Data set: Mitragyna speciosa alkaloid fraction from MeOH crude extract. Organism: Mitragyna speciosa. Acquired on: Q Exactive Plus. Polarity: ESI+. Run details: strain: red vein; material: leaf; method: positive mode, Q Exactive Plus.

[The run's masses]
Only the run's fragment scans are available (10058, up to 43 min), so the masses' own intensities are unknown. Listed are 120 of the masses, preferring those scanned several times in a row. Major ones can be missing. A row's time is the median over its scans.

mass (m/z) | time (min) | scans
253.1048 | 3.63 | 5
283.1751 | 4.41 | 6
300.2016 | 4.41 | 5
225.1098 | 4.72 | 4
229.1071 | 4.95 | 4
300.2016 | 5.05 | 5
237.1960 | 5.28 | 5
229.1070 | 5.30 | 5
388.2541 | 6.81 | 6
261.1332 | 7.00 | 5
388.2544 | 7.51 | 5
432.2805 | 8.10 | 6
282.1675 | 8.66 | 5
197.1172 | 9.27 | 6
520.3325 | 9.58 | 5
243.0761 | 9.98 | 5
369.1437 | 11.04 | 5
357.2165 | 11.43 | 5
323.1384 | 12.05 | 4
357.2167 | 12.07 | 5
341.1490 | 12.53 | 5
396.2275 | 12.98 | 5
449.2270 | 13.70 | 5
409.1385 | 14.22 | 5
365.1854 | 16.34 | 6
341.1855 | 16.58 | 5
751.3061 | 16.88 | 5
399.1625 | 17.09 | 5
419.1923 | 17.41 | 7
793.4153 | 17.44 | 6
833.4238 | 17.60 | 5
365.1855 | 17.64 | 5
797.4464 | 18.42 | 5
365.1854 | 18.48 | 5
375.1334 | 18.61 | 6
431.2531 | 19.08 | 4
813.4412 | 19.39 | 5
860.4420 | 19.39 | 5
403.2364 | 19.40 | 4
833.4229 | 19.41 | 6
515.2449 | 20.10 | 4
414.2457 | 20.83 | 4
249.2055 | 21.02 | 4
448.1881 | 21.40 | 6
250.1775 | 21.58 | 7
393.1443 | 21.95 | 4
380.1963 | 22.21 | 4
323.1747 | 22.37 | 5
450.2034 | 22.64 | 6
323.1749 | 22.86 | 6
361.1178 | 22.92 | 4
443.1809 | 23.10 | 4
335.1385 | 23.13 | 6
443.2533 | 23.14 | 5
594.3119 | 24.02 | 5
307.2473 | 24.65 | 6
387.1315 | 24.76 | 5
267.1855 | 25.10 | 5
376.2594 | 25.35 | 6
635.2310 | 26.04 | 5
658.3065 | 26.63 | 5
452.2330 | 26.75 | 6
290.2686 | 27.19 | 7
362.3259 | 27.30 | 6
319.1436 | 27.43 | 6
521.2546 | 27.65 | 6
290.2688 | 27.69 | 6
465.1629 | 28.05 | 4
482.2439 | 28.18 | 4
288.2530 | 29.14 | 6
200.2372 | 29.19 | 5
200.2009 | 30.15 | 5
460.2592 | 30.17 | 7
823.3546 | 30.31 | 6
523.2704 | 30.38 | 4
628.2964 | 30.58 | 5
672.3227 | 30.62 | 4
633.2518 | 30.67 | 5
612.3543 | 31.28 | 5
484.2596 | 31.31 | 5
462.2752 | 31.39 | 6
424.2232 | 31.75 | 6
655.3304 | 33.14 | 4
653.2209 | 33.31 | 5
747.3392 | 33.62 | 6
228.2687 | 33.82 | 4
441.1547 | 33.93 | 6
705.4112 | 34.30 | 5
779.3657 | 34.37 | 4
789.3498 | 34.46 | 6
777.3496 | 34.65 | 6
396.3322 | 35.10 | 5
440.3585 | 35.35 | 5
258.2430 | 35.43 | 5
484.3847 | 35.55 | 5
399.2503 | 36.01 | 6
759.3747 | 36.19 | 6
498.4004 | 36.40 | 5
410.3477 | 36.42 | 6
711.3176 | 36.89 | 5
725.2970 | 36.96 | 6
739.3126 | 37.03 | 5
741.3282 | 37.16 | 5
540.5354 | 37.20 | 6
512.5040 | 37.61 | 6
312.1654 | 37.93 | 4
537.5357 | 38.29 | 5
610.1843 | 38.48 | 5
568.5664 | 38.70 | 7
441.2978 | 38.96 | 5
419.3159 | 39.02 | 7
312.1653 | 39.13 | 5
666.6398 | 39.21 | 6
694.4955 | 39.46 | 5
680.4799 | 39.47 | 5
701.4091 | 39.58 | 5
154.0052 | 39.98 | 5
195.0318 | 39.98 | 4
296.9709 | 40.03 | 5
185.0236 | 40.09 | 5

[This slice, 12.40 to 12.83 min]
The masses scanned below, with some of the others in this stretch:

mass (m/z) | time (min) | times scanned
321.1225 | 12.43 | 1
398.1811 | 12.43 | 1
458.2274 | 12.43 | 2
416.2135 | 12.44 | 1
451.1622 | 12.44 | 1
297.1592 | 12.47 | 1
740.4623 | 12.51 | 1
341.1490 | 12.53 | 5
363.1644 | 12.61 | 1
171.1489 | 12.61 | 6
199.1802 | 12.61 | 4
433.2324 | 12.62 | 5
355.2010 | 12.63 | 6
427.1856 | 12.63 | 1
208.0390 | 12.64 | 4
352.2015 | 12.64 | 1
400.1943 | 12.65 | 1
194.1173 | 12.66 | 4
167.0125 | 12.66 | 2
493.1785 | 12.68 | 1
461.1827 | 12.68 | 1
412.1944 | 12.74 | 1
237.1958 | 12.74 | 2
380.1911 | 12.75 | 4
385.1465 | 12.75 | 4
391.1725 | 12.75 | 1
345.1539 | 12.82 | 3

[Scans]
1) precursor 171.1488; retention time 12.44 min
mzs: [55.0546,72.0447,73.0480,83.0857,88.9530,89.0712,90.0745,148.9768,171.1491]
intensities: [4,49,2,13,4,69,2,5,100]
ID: C9H19N2O+; most likely C9H18N2O as [M+H]+. No structure assigned.
Possible structures for C9H18N2O [M+H]+ (probability):
- 3-Cyclohexyl-1,1-dimethylurea, CN(C)C(=O)NC1CCCCC1 (0.14)
- other (0.86)
Peak formulas, by exact mass:
- m/z 171.1491 C9H19N2O+ precursor
- m/z 89.0712 C3H9N2O+ (loss of C6H10)
- m/z 83.0857 C6H11+ (loss of C3H8N2O)
- m/z 72.0447 C3H6NO+ (loss of C6H13N)
- m/z 55.0546 C4H7+

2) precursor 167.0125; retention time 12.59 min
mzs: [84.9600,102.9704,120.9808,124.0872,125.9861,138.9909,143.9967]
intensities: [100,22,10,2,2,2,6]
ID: Reads as inorganic or metal-containing ion.

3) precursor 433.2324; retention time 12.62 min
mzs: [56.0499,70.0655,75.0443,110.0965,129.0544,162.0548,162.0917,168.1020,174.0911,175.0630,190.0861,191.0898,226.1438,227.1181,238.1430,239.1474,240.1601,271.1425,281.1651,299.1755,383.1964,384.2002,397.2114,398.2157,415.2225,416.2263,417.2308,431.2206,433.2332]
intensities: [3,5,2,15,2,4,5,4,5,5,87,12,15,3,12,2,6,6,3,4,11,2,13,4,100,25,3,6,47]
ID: C23H33N2O6+; most likely C23H32N2O6 as [M+H]+. No structure assigned.
Peak formulas, by exact mass:
- m/z 433.2332 C23H33N2O6+ precursor
- m/z 415.2225 C23H31N2O5+ (loss of H2O)
- m/z 397.2114 C23H29N2O4+ (loss of 2 H2O)
- m/z 383.1964 C22H27N2O4+
- m/z 299.1755 C18H23N2O2+
- m/z 240.1601 C13H22NO3+
- m/z 238.1430 C13H20NO3+
- m/z 226.1438 C12H20NO3+
- m/z 190.0861 C11H12NO2+
- m/z 174.0911 C11H12NO+
- m/z 162.0917 C10H12NO+
- m/z 162.0548 C9H8NO2+
- m/z 110.0965 C7H12N+
- m/z 70.0655 C4H8N+

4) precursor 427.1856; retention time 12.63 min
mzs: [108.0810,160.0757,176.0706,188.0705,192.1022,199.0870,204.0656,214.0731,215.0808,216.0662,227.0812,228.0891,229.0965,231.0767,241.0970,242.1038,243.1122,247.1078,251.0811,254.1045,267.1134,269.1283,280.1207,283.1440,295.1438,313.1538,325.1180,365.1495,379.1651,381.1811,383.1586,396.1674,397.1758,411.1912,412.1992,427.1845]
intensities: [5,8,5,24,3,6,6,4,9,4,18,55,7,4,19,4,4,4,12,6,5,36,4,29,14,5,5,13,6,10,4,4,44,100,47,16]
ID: Best ion formula, uncertain: C23H27N2O6+.
Peak formulas, by exact mass:
- m/z 427.1845 C23H27N2O6+ precursor
- m/z 397.1758 C22H25N2O5+ (loss of CH2O)
- m/z 383.1586 C21H23N2O5+ (loss of C2H4O)
- m/z 381.1811 C22H25N2O4+ (loss of CH2O2)
- m/z 379.1651 C22H23N2O4+ (loss of CH4O2)
- m/z 365.1495 C21H21N2O4+ (loss of C2H6O2)
- m/z 325.1180 C18H17N2O4+
- m/z 313.1538 C18H21N2O3+
- m/z 295.1438 C18H19N2O2+
- m/z 283.1440 C17H19N2O2+
- m/z 269.1283 C16H17N2O2+
- m/z 267.1134 C16H15N2O2+
- m/z 251.0811 C15H11N2O2+
- m/z 241.0970 C14H13N2O2+
- m/z 231.0767 C12H11N2O3+
- m/z 229.0965 C13H13N2O2+
- m/z 228.0891 C13H12N2O2+•
- m/z 227.0812 C13H11N2O2+
- m/z 216.0662 C12H10NO3+
- m/z 215.0808 C12H11N2O2+
- m/z 204.0656 C11H10NO3+
- m/z 199.0870 C12H11N2O+
- m/z 188.0705 C11H10NO2+
- m/z 176.0706 C10H10NO2+
- m/z 160.0757 C10H10NO+
- m/z 108.0810 C7H10N+

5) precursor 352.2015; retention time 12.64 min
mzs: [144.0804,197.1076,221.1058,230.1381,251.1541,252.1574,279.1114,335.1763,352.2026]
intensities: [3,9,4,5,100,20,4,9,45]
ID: Composition C21H26N3O2+; not identified further.
Peak formulas, by exact mass:
- m/z 352.2026 C21H26N3O2+ precursor
- m/z 335.1763 C21H23N2O2+ (loss of NH3)
- m/z 279.1114 C17H15N2O2+ (loss of C4H11N)
- m/z 251.1541 C17H19N2+
- m/z 197.1076 C13H13N2+

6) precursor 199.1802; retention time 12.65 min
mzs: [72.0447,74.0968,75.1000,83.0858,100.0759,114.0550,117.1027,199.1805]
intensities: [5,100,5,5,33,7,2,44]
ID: C11H23N2O+; most likely C11H22N2O as [M+H]+. No structure assigned.
Possible structures for C11H22N2O [M+H]+ (probability):
- 3-cyclohexyl-1,1-diethylurea, CCN(CC)C(=O)NC1CCCCC1 (0.20)
- other (0.80)
Peak formulas, by exact mass:
- m/z 199.1805 C11H23N2O+ precursor
- m/z 100.0759 C5H10NO+ (loss of C6H13N)
- m/z 83.0858 C6H11+
- m/z 74.0968 C4H12N+
- m/z 72.0447 C3H6NO+

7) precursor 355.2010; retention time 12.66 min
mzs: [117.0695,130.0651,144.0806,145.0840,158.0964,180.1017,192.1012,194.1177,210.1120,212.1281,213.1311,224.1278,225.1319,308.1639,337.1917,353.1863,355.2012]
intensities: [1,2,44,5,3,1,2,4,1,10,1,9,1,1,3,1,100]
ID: Composition C21H27N2O3+; not identified further.
Peak formulas, by exact mass:
- m/z 355.2012 C21H27N2O3+ precursor
- m/z 337.1917 C21H25N2O2+ (loss of H2O)
- m/z 224.1278 C12H18NO3+
- m/z 212.1281 C11H18NO3+
- m/z 194.1177 C11H16NO2+
- m/z 192.1012 C11H14NO2+
- m/z 158.0964 C11H12N+
- m/z 144.0806 C10H10N+

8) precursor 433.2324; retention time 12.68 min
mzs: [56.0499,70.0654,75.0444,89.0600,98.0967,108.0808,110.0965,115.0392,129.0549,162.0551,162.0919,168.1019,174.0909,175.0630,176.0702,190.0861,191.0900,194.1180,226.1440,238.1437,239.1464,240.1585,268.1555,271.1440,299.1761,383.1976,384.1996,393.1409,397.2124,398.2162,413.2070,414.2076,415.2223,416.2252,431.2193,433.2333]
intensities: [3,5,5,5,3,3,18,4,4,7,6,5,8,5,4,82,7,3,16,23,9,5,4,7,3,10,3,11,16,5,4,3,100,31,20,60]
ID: C23H33N2O6+; most likely C23H32N2O6 as [M+H]+. No structure assigned.
Peak formulas, by exact mass:
- m/z 433.2333 C23H33N2O6+ precursor
- m/z 415.2223 C23H31N2O5+ (loss of H2O)
- m/z 397.2124 C23H29N2O4+ (loss of 2 H2O)
- m/z 383.1976 C22H27N2O4+
- m/z 271.1440 C16H19N2O2+
- m/z 240.1585 C13H22NO3+
- m/z 238.1437 C13H20NO3+
- m/z 226.1440 C12H20NO3+
- m/z 190.0861 C11H12NO2+
- m/z 174.0909 C11H12NO+
- m/z 168.1019 C9H14NO2+
- m/z 162.0919 C10H12NO+
- m/z 162.0551 C9H8NO2+
- m/z 115.0392 C5H7O3+
- m/z 110.0965 C7H12N+
- m/z 75.0444 C3H7O2+
- m/z 70.0654 C4H8N+

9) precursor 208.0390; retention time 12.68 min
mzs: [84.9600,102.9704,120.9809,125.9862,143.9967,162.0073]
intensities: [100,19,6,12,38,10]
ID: Likely calcium adduct ion: CaC7H10N3O2+.

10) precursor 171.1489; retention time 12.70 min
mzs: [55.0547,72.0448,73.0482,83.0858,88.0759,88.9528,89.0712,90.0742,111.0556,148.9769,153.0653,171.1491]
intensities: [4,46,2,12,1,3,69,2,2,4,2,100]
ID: C9H19N2O+; most likely C9H18N2O as [M+H]+. No structure assigned.
Possible structures for C9H18N2O [M+H]+ (probability):
- 3-Cyclohexyl-1,1-dimethylurea, CN(C)C(=O)NC1CCCCC1 (0.14)
- other (0.86)
Peak formulas, by exact mass:
- m/z 171.1491 C9H19N2O+ precursor
- m/z 89.0712 C3H9N2O+ (loss of C6H10)
- m/z 83.0858 C6H11+ (loss of C3H8N2O)
- m/z 72.0448 C3H6NO+ (loss of C6H13N)
- m/z 55.0547 C4H7+

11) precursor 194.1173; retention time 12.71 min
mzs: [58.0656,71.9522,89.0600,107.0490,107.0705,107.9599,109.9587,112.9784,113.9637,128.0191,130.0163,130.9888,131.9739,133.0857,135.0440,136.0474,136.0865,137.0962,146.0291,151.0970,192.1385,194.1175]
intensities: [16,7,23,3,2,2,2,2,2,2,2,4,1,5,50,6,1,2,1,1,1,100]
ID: Composition C11H16NO2+; not identified further. A better scan would help confirm this.
Possible structures (probability):
- (3-carboxyphenyl)methyl-trimethylazanium, C[N+](C)(C)Cc1cccc(C(=O)O)c1 as [M]+ (0.20)
- (4-carboxyphenyl)methyl-trimethylazanium, C[N+](C)(C)Cc1ccc(C(=O)O)cc1 as [M]+ (0.15)
- 1,3-Benzodioxolylbutanamine, CCC(N)Cc1ccc2c(c1)OCO2 as [M+H]+ (0.10)
- other (0.55)
Peak formulas, by exact mass:
- m/z 194.1175 C11H16NO2+ precursor
- m/z 135.0440 C8H7O2+ (loss of C3H9N)
- m/z 107.0490 C7H7O+ (loss of C4H9NO)
- m/z 58.0656 C3H8N+

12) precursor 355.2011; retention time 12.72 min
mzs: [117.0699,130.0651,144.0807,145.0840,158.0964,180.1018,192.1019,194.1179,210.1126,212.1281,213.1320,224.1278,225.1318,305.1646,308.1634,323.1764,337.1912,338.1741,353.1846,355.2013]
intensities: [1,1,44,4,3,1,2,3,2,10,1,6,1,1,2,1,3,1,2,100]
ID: Composition C21H27N2O3+; not identified further.
Peak formulas, by exact mass:
- m/z 355.2013 C21H27N2O3+ precursor
- m/z 337.1912 C21H25N2O2+ (loss of H2O)
- m/z 224.1278 C12H18NO3+
- m/z 212.1281 C11H18NO3+
- m/z 194.1179 C11H16NO2+
- m/z 192.1019 C11H14NO2+
- m/z 158.0964 C11H12N+
- m/z 144.0807 C10H10N+

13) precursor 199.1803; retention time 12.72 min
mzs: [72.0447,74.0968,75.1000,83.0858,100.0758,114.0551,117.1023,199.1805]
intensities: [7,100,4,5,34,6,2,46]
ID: C11H23N2O+; most likely C11H22N2O as [M+H]+. No structure assigned. Class: Organic carbonic acids and derivatives.
Possible structures for C11H22N2O [M+H]+ (probability):
- 3-cyclohexyl-1,1-diethylurea, CCN(CC)C(=O)NC1CCCCC1 (0.20)
- other (0.80)
Peak formulas, by exact mass:
- m/z 199.1805 C11H23N2O+ precursor
- m/z 100.0758 C5H10NO+ (loss of C6H13N)
- m/z 83.0858 C6H11+
- m/z 74.0968 C4H12N+
- m/z 72.0447 C3H6NO+

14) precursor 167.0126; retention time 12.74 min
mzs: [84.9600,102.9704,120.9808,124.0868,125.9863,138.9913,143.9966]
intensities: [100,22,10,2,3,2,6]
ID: Reads as inorganic or metal-containing ion.

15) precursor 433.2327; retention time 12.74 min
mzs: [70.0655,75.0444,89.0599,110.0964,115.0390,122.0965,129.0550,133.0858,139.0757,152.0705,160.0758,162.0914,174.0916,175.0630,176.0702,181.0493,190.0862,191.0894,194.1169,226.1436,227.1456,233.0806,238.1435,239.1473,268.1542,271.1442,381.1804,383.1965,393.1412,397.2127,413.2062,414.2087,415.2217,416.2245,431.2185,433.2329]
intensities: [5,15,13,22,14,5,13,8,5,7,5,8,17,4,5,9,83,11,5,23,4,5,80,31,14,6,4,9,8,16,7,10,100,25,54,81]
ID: C23H33N2O6+; most likely C23H32N2O6 as [M+H]+. No structure assigned.
Peak formulas, by exact mass:
- m/z 433.2329 C23H33N2O6+ precursor
- m/z 415.2217 C23H31N2O5+ (loss of H2O)
- m/z 397.2127 C23H29N2O4+ (loss of 2 H2O)
- m/z 383.1965 C22H27N2O4+
- m/z 381.1804 C22H25N2O4+
- m/z 271.1442 C16H19N2O2+
- m/z 268.1542 C14H22NO4+
- m/z 238.1435 C13H20NO3+
- m/z 233.0806 C13H13O4+
- m/z 226.1436 C12H20NO3+
- m/z 194.1169 C11H16NO2+
- m/z 190.0862 C11H12NO2+
- m/z 181.0493 C9H9O4+
- m/z 176.0702 C10H10NO2+
- m/z 174.0916 C11H12NO+
- m/z 162.0914 C10H12NO+
- m/z 160.0758 C10H10NO+
- m/z 152.0705 C8H10NO2+
- m/z 139.0757 C8H11O2+
- m/z 129.0550 C6H9O3+
- m/z 122.0965 C8H12N+
- m/z 115.0390 C5H7O3+
- m/z 110.0964 C7H12N+
- m/z 75.0444 C3H7O2+
- m/z 70.0655 C4H8N+

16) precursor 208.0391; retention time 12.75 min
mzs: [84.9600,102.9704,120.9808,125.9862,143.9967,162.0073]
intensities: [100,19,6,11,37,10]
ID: Likely calcium adduct ion: CaC7H10N3O2+.

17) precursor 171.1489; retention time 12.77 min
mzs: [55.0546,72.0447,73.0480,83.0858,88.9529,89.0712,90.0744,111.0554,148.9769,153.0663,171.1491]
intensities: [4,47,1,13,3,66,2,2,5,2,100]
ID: C9H19N2O+; most likely C9H18N2O as [M+H]+. No structure assigned.
Possible structures for C9H18N2O [M+H]+ (probability):
- 3-Cyclohexyl-1,1-dimethylurea, CN(C)C(=O)NC1CCCCC1 (0.14)
- other (0.86)
Peak formulas, by exact mass:
- m/z 171.1491 C9H19N2O+ precursor
- m/z 89.0712 C3H9N2O+ (loss of C6H10)
- m/z 83.0858 C6H11+ (loss of C3H8N2O)
- m/z 72.0447 C3H6NO+ (loss of C6H13N)
- m/z 55.0546 C4H7+

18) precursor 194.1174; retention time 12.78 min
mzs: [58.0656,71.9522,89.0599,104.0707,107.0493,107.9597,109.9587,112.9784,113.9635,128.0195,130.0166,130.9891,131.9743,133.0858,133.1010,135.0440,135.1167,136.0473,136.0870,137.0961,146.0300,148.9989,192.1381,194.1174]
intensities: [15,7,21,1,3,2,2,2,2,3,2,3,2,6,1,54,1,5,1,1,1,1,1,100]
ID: Best ion formula, uncertain: C11H16NO2+. This spectrum alone may not be enough to confirm it.
Possible structures (probability):
- (4-carboxyphenyl)methyl-trimethylazanium, C[N+](C)(C)Cc1ccc(C(=O)O)cc1 as [M]+ (0.18)
- (3-carboxyphenyl)methyl-trimethylazanium, C[N+](C)(C)Cc1cccc(C(=O)O)c1 as [M]+ (0.13)
- 1,3-Benzodioxolylbutanamine, CCC(N)Cc1ccc2c(c1)OCO2 as [M+H]+ (0.04)
- other (0.65)
Peak formulas, by exact mass:
- m/z 194.1174 C11H16NO2+ precursor
- m/z 135.0440 C8H7O2+ (loss of C3H9N)
- m/z 107.0493 C7H7O+ (loss of C4H9NO)
- m/z 58.0656 C3H8N+

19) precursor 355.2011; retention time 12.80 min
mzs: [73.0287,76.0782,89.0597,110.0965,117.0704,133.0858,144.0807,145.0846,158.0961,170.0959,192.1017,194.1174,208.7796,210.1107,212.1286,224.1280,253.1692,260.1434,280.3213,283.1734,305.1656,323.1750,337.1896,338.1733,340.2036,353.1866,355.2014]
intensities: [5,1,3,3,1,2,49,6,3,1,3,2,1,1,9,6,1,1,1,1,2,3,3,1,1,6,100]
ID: Composition C21H27N2O3+; not identified further.
Peak formulas, by exact mass:
- m/z 355.2014 C21H27N2O3+ precursor
- m/z 337.1896 C21H25N2O2+ (loss of H2O)
- m/z 323.1750 C20H23N2O2+ (loss of CH4O)
- m/z 224.1280 C12H18NO3+
- m/z 212.1286 C11H18NO3+
- m/z 192.1017 C11H14NO2+
- m/z 158.0961 C11H12N+
- m/z 144.0807 C10H10N+
- m/z 110.0965 C7H12N+
- m/z 73.0287 C3H5O2+

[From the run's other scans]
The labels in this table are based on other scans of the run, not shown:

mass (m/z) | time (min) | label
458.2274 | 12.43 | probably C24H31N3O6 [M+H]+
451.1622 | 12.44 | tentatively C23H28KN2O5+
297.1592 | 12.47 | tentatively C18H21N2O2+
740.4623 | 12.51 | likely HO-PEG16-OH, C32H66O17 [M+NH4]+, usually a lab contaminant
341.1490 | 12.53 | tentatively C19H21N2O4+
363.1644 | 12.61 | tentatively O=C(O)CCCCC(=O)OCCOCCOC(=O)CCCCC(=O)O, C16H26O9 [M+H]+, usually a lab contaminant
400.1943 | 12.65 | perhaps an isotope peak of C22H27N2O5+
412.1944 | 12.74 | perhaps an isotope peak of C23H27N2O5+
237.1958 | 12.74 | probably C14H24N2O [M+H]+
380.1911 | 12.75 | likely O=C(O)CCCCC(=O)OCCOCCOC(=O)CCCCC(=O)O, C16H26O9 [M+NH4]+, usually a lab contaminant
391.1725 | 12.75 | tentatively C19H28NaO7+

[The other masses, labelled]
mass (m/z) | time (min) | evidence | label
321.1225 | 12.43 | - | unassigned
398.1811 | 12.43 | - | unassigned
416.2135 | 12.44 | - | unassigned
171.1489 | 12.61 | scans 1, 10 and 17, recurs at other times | probably C9H18N2O [M+H]+ (perhaps background, or a peak's tail)
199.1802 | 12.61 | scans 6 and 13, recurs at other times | probably C11H22N2O [M+H]+ (perhaps background, or a peak's tail)
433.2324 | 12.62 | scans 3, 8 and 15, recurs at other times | probably C23H32N2O6 [M+H]+ (perhaps background, or a peak's tail)
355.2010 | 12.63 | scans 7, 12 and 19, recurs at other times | C21H27N2O3+ (perhaps background, or a peak's tail)
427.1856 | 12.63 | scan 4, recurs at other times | tentatively C23H27N2O6+ (perhaps background, or a peak's tail)
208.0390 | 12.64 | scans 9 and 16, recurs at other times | probably a calcium adduct ion (perhaps background, or a peak's tail)
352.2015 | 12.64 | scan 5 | C21H26N3O2+
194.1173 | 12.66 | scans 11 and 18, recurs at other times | probably C11H16NO2+ (perhaps background, or a peak's tail)
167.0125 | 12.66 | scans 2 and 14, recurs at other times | probably an inorganic or metal-containing ion (perhaps background, or a peak's tail)
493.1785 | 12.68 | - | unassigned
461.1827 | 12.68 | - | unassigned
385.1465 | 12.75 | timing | probably [M+Na]+ of the molecule that gives 380.1911 (likely O=C(O)CCCCC(=O)OCCOCCOC(=O)CCCCC(=O)O), usually a lab contaminant
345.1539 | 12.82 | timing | probably [M+H-H2O]+ of the molecule that gives 380.1911 (likely O=C(O)CCCCC(=O)OCCOCCOC(=O)CCCCC(=O)O), usually a lab contaminant

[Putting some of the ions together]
- At 12.75 min, 3 masses probably come from one molecule, likely O=C(O)CCCCC(=O)OCCOCCOC(=O)CCCCC(=O)O (C16H26O9), usually a lab contaminant: 380.1911 [M+NH4]+, 385.1465 [M+Na]+ and 345.1539 [M+H-H2O]+.